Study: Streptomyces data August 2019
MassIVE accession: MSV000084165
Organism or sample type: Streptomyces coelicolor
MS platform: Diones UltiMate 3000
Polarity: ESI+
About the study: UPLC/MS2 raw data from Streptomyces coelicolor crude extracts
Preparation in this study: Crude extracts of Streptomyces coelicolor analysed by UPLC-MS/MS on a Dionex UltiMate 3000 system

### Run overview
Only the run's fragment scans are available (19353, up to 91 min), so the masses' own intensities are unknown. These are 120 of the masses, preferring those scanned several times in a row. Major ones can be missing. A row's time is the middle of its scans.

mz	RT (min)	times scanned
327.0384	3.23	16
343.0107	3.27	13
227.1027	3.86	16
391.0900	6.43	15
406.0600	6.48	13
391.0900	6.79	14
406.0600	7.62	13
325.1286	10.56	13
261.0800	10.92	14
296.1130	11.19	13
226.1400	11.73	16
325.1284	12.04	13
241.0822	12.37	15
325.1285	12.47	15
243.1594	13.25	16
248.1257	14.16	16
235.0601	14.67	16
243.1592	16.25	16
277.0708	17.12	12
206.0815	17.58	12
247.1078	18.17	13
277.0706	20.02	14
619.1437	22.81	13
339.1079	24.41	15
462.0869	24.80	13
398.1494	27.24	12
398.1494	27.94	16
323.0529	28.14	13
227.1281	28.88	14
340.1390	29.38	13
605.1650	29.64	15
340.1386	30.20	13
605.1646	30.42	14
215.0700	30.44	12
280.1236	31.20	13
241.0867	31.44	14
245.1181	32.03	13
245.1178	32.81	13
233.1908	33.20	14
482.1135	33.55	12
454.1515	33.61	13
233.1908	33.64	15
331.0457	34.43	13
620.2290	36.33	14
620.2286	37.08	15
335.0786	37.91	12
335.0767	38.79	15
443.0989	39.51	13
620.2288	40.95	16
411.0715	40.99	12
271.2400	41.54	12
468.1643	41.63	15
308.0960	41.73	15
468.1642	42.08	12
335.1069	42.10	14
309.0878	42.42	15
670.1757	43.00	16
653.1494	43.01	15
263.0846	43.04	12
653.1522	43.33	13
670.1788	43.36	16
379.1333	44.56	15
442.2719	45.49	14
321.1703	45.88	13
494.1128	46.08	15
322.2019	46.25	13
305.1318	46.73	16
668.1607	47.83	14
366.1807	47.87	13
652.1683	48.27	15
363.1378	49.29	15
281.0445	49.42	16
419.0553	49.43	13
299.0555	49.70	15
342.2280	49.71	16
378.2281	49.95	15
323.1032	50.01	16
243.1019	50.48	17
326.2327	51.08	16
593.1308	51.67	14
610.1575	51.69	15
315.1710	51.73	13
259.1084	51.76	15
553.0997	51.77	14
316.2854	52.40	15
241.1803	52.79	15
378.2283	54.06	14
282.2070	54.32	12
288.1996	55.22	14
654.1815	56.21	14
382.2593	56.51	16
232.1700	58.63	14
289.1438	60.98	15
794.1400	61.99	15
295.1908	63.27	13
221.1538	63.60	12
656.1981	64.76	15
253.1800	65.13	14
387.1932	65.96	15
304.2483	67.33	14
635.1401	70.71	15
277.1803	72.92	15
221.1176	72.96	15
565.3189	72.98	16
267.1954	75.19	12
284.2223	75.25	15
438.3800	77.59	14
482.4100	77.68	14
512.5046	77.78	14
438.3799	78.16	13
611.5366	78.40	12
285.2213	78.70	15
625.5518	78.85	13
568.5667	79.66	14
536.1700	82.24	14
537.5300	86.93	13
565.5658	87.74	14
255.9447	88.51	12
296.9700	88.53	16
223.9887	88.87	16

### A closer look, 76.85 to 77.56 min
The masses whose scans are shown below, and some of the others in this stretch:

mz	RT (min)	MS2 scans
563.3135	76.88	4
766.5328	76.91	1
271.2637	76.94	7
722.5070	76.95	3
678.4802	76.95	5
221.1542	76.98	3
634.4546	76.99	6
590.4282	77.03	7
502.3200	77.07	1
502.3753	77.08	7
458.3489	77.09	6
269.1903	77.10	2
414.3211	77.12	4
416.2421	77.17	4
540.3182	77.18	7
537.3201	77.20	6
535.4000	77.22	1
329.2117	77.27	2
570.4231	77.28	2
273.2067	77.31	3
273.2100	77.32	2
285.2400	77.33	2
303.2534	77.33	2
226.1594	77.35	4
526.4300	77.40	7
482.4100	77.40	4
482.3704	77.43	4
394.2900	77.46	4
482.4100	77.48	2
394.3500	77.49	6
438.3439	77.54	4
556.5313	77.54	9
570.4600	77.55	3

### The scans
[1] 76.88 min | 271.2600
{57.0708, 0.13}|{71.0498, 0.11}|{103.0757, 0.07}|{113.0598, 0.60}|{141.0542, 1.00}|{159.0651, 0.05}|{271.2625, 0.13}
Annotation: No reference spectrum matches. No formula scored well. Low-mass fragments fit 71.0498 C4H7O+.

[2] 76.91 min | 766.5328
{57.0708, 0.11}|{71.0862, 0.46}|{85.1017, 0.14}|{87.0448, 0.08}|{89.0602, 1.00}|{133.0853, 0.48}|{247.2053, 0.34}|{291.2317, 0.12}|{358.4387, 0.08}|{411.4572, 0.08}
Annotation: Tentatively CCCCCCCCCc1ccc(OCCOCCOCCOCCOCCOCCOCCOCCOCCOCCOCCOCCO)cc1 or a related isomer (C39H72O13, [M+NH4]+). Class: Phenol ethers.
Chance of each structure for C39H72O13 [M+NH4]+:
- CCCCCCCCCc1ccc(OCCOCCOCCOCCOCCOCCOCCOCCOCCOCCOCCOCCO)cc1 (0.34)
- CCCCCCC(C)(C)c1ccc(OCCOCCOCCOCCOCCOCCOCCOCCOCCOCCOCCOCCO)cc1 (0.10)
- CCC(C)CCC(CC)c1ccc(OCCOCCOCCOCCOCCOCCOCCOCCOCCOCCOCCOCCO)cc1 (0.06)
- CCCCC(CCCC)c1ccc(OCCOCCOCCOCCOCCOCCOCCOCCOCCOCCOCCOCCO)cc1 (0.03)
- other (0.47)
Peaks:
- 71.0862 C5H11+
- 85.1017 C6H13+
- 87.0448 C4H7O2+
- 89.0602 C4H9O2+
- 133.0853 C6H13O3+
- 247.2053 C17H27O+
- 291.2317 C19H31O2+
- 411.4572 C28H59O+

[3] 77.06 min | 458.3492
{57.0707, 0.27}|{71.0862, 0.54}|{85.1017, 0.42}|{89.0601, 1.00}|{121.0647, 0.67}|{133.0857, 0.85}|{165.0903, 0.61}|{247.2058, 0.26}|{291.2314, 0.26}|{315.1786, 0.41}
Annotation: Tentatively CCCCCCCCCc1ccc(OCCOCCOCCOCCOCCO)cc1 or a related isomer (C25H44O6, [M+NH4]+). Class: Benzene and substituted derivatives.
Chance of each structure for C25H44O6 [M+NH4]+:
- CCCCCCCCCc1ccc(OCCOCCOCCOCCOCCO)cc1 (0.17)
- CCCCCCC(C)(C)c1ccc(OCCOCCOCCOCCOCCO)cc1 (0.13)
- other (0.70)
Peaks:
- 57.0707 C4H9+
- 71.0862 C5H11+
- 85.1017 C6H13+
- 121.0647 C8H9O+
- 165.0903 C10H13O2+
- 247.2058 C17H27O+
- 315.1786 C16H27O6+ (C9H21N lost)

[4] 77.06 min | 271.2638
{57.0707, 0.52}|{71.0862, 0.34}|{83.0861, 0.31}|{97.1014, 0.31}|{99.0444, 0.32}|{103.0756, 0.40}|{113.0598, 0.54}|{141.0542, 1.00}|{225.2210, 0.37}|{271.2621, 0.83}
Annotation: C17H35O2+; most likely C17H34O2 as [M+H]+. No structure assigned.
Peaks:
- 57.0707 C4H9+
- 71.0862 C5H11+
- 83.0861 C6H11+ (C11H24O2 lost)
- 97.1014 C7H13+ (C10H22O2 lost)
- 103.0756 C5H11O2+ (C12H24 lost)
- 225.2210 C15H29O+ (C2H6O lost)
- 271.2621 C17H35O2+ (precursor)

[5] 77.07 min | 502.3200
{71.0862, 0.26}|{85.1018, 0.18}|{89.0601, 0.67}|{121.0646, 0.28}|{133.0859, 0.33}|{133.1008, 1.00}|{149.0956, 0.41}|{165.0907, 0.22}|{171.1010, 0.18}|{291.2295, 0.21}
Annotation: Tentatively CCCc1ccc(C2OC(C(O)CO)C3OC(c4ccc(CCC)cc4)OC(CCC)C3O2)cc1 or a related isomer (C29H40O6, [M+NH4]+).
Chance of each structure for C29H40O6 [M+NH4]+:
- CCCc1ccc(C2OC(C(O)CO)C3OC(c4ccc(CCC)cc4)OC(CCC)C3O2)cc1 (0.24)
- other (0.76)
Peaks:
- 71.0862 C5H11+
- 85.1018 C6H13+
- 121.0646 C8H9O+
- 133.1008 C10H13+
- 149.0956 C10H13O+
- 165.0907 C10H13O2+
- 171.1010 C9H15O3+

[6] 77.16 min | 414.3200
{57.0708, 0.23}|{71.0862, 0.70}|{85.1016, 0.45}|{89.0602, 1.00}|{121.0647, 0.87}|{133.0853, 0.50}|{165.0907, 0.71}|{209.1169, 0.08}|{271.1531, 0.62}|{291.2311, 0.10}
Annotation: Tentatively nonoxynol 4, CCCCCCCCCc1ccc(OCCOCCOCCOCCO)cc1 or a related isomer (C23H40O5, [M+NH4]+).
Peaks:
- 57.0708 C4H9+
- 71.0862 C5H11+
- 85.1016 C6H13+
- 121.0647 C8H9O+
- 165.0907 C10H13O2+
- 209.1169 C12H17O3+
- 271.1531 C14H23O5+ (C9H21N lost)

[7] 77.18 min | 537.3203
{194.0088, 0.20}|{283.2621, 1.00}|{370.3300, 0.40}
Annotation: C29H49N2O3S2+; most likely C29H48N2O3S2 as [M+H]+. No structure assigned.
Chance of each structure for C29H48N2O3S2 [M+H]+:
- CCCCCCCCCCCCCCCC(=O)OCCN(CCO)CCSc1nc2ccccc2s1 (in silico) (0.23)
- other (0.77)
Peaks:
- 194.0088 C9H8NS2+
- 283.2621 C18H35O2+
- 370.3300 C22H44NO3+ (C7H5NS2 lost)

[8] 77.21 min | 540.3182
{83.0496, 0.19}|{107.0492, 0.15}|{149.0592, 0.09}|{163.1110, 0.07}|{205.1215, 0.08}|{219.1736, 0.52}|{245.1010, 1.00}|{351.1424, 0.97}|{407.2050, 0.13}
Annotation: C28H46NO9+; most likely C28H42O9 as [M+NH4]+. No structure assigned.
Chance of each structure for C28H42O9 [M+NH4]+:
- CC(=O)OCC(COC(C)=O)(COC(C)=O)COC(=O)CCc1cc(C(C)(C)C)c(O)c(C(C)(C)C)c1 (in silico) (0.20)
- other (0.80)
Peaks:
- 83.0496 C5H7O+
- 107.0492 C7H7O+
- 149.0592 C9H9O2+
- 163.1110 C11H15O+
- 205.1215 C13H17O2+
- 219.1736 C15H23O+
- 245.1010 C11H17O6+
- 351.1424 C18H23O7+ (C10H23NO2 lost)
- 407.2050 C22H31O7+ (C6H15NO2 lost)

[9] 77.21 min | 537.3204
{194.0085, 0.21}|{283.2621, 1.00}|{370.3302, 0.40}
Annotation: C29H49N2O3S2+; most likely C29H48N2O3S2 as [M+H]+. No structure assigned.
Chance of each structure for C29H48N2O3S2 [M+H]+:
- CCCCCCCCCCCCCCCC(=O)OCCN(CCO)CCSc1nc2ccccc2s1 (in silico) (0.23)
- other (0.77)
Peaks:
- 194.0085 C9H8NS2+
- 283.2621 C18H35O2+
- 370.3302 C22H44NO3+ (C7H5NS2 lost)

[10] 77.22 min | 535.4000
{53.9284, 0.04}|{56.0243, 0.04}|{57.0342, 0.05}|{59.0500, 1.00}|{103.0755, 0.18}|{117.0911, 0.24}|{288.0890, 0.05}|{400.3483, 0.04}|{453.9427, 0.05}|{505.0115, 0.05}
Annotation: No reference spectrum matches. No formula scored well. Low-mass fragments fit 117.0911 C6H13O2+, 103.0755 C5H11O2+, 59.0500 C3H7O+.

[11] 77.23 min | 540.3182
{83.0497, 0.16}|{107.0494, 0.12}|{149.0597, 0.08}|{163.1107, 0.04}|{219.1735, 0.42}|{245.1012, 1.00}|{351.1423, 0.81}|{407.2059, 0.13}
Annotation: C28H46NO9+; most likely C28H42O9 as [M+NH4]+. No structure assigned.
Chance of each structure for C28H42O9 [M+NH4]+:
- CC(=O)OCC(COC(C)=O)(COC(C)=O)COC(=O)CCc1cc(C(C)(C)C)c(O)c(C(C)(C)C)c1 (in silico) (0.20)
- other (0.80)
Peaks:
- 83.0497 C5H7O+
- 107.0494 C7H7O+
- 149.0597 C9H9O2+
- 219.1735 C15H23O+
- 245.1012 C11H17O6+
- 351.1423 C18H23O7+ (C10H23NO2 lost)
- 407.2059 C22H31O7+ (C6H15NO2 lost)

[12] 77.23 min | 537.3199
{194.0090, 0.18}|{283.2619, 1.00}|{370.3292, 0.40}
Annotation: C29H49N2O3S2+; most likely C29H48N2O3S2 as [M+H]+. No structure assigned.
Chance of each structure for C29H48N2O3S2 [M+H]+:
- CCCCCCCCCCCCCCCC(=O)OCCN(CCO)CCSc1nc2ccccc2s1 (in silico) (0.23)
- other (0.77)
Peaks:
- 194.0090 C9H8NS2+
- 283.2619 C18H35O2+
- 370.3292 C22H44NO3+ (C7H5NS2 lost)

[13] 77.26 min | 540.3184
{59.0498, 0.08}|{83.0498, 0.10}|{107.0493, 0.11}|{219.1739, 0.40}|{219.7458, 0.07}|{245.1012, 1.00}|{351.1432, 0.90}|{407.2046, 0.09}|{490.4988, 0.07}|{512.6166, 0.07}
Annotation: C28H46NO9+; most likely C28H42O9 as [M+NH4]+. No structure assigned.
Chance of each structure for C28H42O9 [M+NH4]+:
- CC(=O)OCC(COC(C)=O)(COC(C)=O)COC(=O)CCc1cc(C(C)(C)C)c(O)c(C(C)(C)C)c1 (in silico) (0.20)
- other (0.80)
Peaks:
- 59.0498 C3H7O+
- 83.0498 C5H7O+
- 107.0493 C7H7O+
- 219.1739 C15H23O+
- 245.1012 C11H17O6+
- 351.1432 C18H23O7+ (C10H23NO2 lost)
- 407.2046 C22H31O7+ (C6H15NO2 lost)

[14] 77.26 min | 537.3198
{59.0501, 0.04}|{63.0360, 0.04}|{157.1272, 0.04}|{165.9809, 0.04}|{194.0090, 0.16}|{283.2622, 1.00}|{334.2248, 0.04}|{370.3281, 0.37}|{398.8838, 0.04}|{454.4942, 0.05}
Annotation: C29H49N2O3S2+; most likely C29H48N2O3S2 as [M+H]+. No structure assigned.
Chance of each structure for C29H48N2O3S2 [M+H]+:
- CCCCCCCCCCCCCCCC(=O)OCCN(CCO)CCSc1nc2ccccc2s1 (in silico) (0.23)
- other (0.77)
Peaks:
- 194.0090 C9H8NS2+
- 283.2622 C18H35O2+

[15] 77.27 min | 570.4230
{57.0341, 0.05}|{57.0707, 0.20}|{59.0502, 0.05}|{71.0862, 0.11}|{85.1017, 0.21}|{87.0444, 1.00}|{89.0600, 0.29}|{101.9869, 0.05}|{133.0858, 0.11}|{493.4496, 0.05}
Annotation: Tentatively CCCCCCCCCCOCCOCCOCCOCCOCCOCCOCCOCCOC(C)=O or a related isomer (C28H56O10, [M+NH4]+). Class: Carboxylic acids and derivatives.
Peaks:
- 57.0341 C3H5O+
- 57.0707 C4H9+
- 71.0862 C5H11+
- 85.1017 C6H13+
- 87.0444 C4H7O2+
- 89.0600 C4H9O2+
- 133.0858 C6H13O3+

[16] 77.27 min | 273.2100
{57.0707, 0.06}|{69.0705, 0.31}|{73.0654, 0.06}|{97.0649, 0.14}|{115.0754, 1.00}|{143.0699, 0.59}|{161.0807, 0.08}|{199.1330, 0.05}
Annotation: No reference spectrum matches. No formula scored well. Low-mass fragments fit 73.0654 C4H9O+, 69.0705 C5H9+, 57.0707 C4H9+.

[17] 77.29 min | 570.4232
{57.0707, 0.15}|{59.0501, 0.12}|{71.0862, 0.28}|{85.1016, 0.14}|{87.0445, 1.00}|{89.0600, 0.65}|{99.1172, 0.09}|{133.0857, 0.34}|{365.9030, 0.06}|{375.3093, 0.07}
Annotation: Tentatively CCCCCCCCCCOCCOCCOCCOCCOCCOCCOCCOCCOC(C)=O or a related isomer (C28H56O10, [M+NH4]+). Class: Carboxylic acids and derivatives.
Peaks:
- 57.0707 C4H9+
- 71.0862 C5H11+
- 85.1016 C6H13+
- 87.0445 C4H7O2+
- 89.0600 C4H9O2+
- 99.1172 C7H15+
- 133.0857 C6H13O3+
- 375.3093 C21H43O5+ (C7H17NO5 lost)

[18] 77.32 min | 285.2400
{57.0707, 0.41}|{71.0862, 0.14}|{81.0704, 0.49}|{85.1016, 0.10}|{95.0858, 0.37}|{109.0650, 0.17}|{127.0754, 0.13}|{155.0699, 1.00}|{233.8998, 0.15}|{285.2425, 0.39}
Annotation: C17H33O3+; most likely C17H32O3 as [M+H]+. No structure assigned.
Peaks:
- 57.0707 C4H9+
- 71.0862 C5H11+
- 81.0704 C6H9+
- 85.1016 C6H13+
- 95.0858 C7H11+ (C10H22O3 lost)
- 109.0650 C7H9O+
- 127.0754 C7H11O2+ (C10H22O lost)
- 285.2425 C17H33O3+ (precursor)

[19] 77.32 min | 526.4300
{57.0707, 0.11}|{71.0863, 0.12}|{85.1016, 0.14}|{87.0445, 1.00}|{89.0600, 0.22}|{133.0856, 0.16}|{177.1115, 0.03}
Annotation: Tentative composition C27H60NO8+.
Chance of each structure for C27H56O8 [M+NH4]+:
- CCCCCCCCCCCCCOCCOCCOCCOCCOCCOCCOCCO (0.13)
- other (0.87)
Peaks:
- 57.0707 C4H9+
- 71.0863 C5H11+
- 85.1016 C6H13+
- 87.0445 C4H7O2+

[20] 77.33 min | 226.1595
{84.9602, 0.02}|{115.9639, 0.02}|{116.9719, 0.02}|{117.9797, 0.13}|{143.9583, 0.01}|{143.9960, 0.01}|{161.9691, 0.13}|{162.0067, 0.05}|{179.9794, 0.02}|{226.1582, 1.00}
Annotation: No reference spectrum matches. No formula scored well.

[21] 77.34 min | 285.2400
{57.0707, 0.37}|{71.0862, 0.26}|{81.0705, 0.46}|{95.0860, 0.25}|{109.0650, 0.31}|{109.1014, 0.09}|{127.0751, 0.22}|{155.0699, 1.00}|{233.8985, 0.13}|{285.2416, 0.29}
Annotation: C17H33O3+; most likely C17H32O3 as [M+H]+. No structure assigned.
Peaks:
- 57.0707 C4H9+
- 71.0862 C5H11+
- 81.0705 C6H9+
- 95.0860 C7H11+ (C10H22O3 lost)
- 109.0650 C7H9O+
- 109.1014 C8H13+ (C9H20O3 lost)
- 127.0751 C7H11O2+ (C10H22O lost)
- 285.2416 C17H33O3+ (precursor)

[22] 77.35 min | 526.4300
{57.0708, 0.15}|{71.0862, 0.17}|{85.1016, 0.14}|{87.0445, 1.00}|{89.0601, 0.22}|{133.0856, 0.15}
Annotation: Tentatively CCCCCCCCCCCCCOCCOCCOCCOCCOCCOCCOCCO or a related isomer (C27H56O8, [M+NH4]+). Class: Organooxygen compounds. This scan alone may not settle the call.
Peaks:
- 71.0862 C5H11+
- 85.1016 C6H13+
- 87.0445 C4H7O2+

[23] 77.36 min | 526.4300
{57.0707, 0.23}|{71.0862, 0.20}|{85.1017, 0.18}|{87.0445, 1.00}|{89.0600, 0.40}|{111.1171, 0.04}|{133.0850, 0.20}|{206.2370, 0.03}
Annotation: Tentative composition C27H60NO8+.
Chance of each structure for C27H56O8 [M+NH4]+:
- CCCCCCCCCCCCCOCCOCCOCCOCCOCCOCCOCCO (0.42)
- other (0.58)
Peaks:
- 57.0707 C4H9+
- 71.0862 C5H11+
- 85.1017 C6H13+
- 87.0445 C4H7O2+
- 111.1171 C8H15+

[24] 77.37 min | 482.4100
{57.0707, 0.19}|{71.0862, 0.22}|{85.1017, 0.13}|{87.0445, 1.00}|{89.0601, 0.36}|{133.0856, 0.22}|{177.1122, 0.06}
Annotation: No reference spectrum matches. No formula scored well. Low-mass fragments fit 89.0601 C4H9O2+, 87.0445 C4H7O2+, 85.1017 C6H13+, 71.0862 C5H11+.

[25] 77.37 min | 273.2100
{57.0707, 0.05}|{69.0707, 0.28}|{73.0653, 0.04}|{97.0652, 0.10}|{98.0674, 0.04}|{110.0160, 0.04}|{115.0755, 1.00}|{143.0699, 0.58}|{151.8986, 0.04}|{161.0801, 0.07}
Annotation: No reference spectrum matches. No formula scored well. Low-mass fragments fit 69.0707 C5H9+.

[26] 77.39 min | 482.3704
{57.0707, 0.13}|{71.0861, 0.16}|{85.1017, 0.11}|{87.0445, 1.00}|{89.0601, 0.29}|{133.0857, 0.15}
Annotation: Tentatively CCCCCCCCCCOCCOCCOCCOCCOCCOCCOC(C)=O or a related isomer (C24H48O8, [M+NH4]+).
Peaks:
- 57.0707 C4H9+
- 71.0861 C5H11+
- 85.1017 C6H13+
- 87.0445 C4H7O2+
- 89.0601 C4H9O2+
- 133.0857 C6H13O3+

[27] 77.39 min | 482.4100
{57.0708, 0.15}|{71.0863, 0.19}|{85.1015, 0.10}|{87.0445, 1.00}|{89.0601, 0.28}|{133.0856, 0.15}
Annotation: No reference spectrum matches. No formula scored well. Low-mass fragments fit 89.0601 C4H9O2+, 87.0445 C4H7O2+, 85.1015 C6H13+, 71.0863 C5H11+.

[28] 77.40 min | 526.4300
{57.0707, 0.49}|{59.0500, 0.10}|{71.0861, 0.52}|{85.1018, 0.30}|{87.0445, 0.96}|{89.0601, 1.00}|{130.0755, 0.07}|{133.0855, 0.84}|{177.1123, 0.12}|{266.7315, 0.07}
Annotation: Tentatively CCCCCCCCCCCCCOCCOCCOCCOCCOCCOCCOCCO or a related isomer (C27H56O8, [M+NH4]+). Class: Organooxygen compounds.
Peaks:
- 57.0707 C4H9+
- 59.0500 C3H7O+
- 71.0861 C5H11+
- 85.1018 C6H13+
- 87.0445 C4H7O2+

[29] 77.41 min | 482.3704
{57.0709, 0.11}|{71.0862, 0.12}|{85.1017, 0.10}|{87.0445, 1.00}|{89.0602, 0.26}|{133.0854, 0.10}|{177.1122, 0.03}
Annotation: Tentatively CCCCCCCCCCOCCOCCOCCOCCOCCOCCOC(C)=O or a related isomer (C24H48O8, [M+NH4]+).
Peaks:
- 71.0862 C5H11+
- 85.1017 C6H13+
- 87.0445 C4H7O2+
- 89.0602 C4H9O2+
- 133.0854 C6H13O3+

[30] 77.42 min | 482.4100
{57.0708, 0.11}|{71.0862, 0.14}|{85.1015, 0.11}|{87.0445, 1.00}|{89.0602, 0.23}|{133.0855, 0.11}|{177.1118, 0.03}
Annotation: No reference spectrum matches. No formula scored well. Low-mass fragments fit 89.0602 C4H9O2+, 87.0445 C4H7O2+, 85.1015 C6H13+, 71.0862 C5H11+.

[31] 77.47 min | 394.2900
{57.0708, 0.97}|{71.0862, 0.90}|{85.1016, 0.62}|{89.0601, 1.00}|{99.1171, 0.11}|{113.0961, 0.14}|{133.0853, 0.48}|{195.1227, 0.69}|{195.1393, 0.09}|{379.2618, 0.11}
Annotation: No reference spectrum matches. No formula scored well. Low-mass fragments fit 113.0961 C7H13O+, 99.1171 C7H15+, 89.0601 C4H9O2+, 85.1016 C6H13+, 71.0862 C5H11+.

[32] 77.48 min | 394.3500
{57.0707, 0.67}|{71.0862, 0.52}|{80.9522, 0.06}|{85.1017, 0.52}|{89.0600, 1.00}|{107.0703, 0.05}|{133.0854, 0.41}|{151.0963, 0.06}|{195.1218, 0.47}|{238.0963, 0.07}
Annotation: C21H48NO5+; most likely C21H44O5 as [M+NH4]+. No structure assigned. Class: Organooxygen compounds.
Peaks:
- 57.0707 C4H9+
- 71.0862 C5H11+
- 85.1017 C6H13+
- 107.0703 C4H11O3+
- 151.0963 C6H15O4+
- 195.1218 C8H19O5+ (C13H29N lost)

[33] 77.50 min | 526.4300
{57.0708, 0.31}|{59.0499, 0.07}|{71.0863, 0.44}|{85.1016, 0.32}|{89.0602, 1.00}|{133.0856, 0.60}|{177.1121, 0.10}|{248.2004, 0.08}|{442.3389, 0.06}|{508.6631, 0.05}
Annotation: Tentatively CCCCCCCCCCCCCOCCOCCOCCOCCOCCOCCOCCO or a related isomer (C27H56O8, [M+NH4]+). Class: Organooxygen compounds.
Peaks:
- 57.0708 C4H9+
- 59.0499 C3H7O+
- 71.0863 C5H11+
- 85.1016 C6H13+
- 248.2004 C16H26NO+

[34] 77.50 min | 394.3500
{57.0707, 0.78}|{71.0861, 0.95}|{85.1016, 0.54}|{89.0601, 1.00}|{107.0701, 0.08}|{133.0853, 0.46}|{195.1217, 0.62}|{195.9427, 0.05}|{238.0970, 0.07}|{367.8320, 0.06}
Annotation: C21H48NO5+; most likely C21H44O5 as [M+NH4]+. No structure assigned. Class: Organooxygen compounds.
Peaks:
- 57.0707 C4H9+
- 71.0861 C5H11+
- 85.1016 C6H13+
- 107.0701 C4H11O3+
- 195.1217 C8H19O5+ (C13H29N lost)

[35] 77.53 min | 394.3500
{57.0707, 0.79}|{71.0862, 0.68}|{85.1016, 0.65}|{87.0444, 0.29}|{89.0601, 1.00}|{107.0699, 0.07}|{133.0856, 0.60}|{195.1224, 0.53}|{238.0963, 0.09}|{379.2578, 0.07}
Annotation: C21H48NO5+; most likely C21H44O5 as [M+NH4]+. No structure assigned. Class: Organooxygen compounds.
Peaks:
- 57.0707 C4H9+
- 71.0862 C5H11+
- 85.1016 C6H13+
- 87.0444 C4H7O2+
- 107.0699 C4H11O3+
- 195.1224 C8H19O5+ (C13H29N lost)

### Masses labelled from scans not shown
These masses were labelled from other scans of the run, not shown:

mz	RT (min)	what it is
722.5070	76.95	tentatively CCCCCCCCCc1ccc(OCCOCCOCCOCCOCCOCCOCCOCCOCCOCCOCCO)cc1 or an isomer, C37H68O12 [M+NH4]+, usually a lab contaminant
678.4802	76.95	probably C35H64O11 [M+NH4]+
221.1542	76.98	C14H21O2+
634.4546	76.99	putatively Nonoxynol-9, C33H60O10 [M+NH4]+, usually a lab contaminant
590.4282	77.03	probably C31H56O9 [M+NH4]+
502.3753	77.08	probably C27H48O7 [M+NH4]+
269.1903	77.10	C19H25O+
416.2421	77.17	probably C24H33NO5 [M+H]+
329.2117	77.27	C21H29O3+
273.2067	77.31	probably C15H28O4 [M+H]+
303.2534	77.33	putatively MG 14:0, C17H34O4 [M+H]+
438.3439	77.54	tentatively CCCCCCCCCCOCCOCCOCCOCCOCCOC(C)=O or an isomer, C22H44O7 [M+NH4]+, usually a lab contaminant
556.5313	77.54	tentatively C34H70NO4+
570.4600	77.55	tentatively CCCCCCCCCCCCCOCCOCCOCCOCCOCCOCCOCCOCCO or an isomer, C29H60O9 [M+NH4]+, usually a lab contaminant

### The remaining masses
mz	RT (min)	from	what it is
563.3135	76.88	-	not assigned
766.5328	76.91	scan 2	tentatively CCCCCCCCCc1ccc(OCCOCCOCCOCCOCCOCCOCCOCCOCCOCCOCCOCCO)cc1 or an isomer, C39H72O13 [M+NH4]+, usually a lab contaminant
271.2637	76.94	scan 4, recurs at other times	probably C17H34O2 [M+H]+ (perhaps background, or a peak's tail)
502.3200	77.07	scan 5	tentatively CCCc1ccc(C2OC(C(O)CO)C3OC(c4ccc(CCC)cc4)OC(CCC)C3O2)cc1 or an isomer, C29H40O6 [M+NH4]+
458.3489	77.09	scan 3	tentatively CCCCCCCCCc1ccc(OCCOCCOCCOCCOCCO)cc1 or an isomer, C25H44O6 [M+NH4]+, usually a lab contaminant
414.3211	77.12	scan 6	tentatively nonoxynol 4 or an isomer, C23H40O5 [M+NH4]+, usually a lab contaminant
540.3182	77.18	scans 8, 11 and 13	probably C28H42O9 [M+NH4]+
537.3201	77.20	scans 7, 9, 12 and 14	probably C29H48N2O3S2 [M+H]+
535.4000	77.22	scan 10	not assigned
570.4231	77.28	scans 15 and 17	tentatively CCCCCCCCCCOCCOCCOCCOCCOCCOCCOCCOCCOC(C)=O or an isomer, C28H56O10 [M+NH4]+, usually a lab contaminant
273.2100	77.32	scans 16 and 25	not assigned
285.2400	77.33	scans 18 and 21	probably C17H32O3 [M+H]+
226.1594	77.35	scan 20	not assigned
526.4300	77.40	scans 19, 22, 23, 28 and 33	tentatively CCCCCCCCCCCCCOCCOCCOCCOCCOCCOCCOCCO or an isomer, C27H56O8 [M+NH4]+, usually a lab contaminant
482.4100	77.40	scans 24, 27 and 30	not assigned
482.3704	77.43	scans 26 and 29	tentatively CCCCCCCCCCOCCOCCOCCOCCOCCOCCOC(C)=O or an isomer, C24H48O8 [M+NH4]+, usually a lab contaminant
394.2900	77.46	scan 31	not assigned
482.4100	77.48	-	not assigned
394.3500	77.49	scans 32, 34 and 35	probably C21H44O5 [M+NH4]+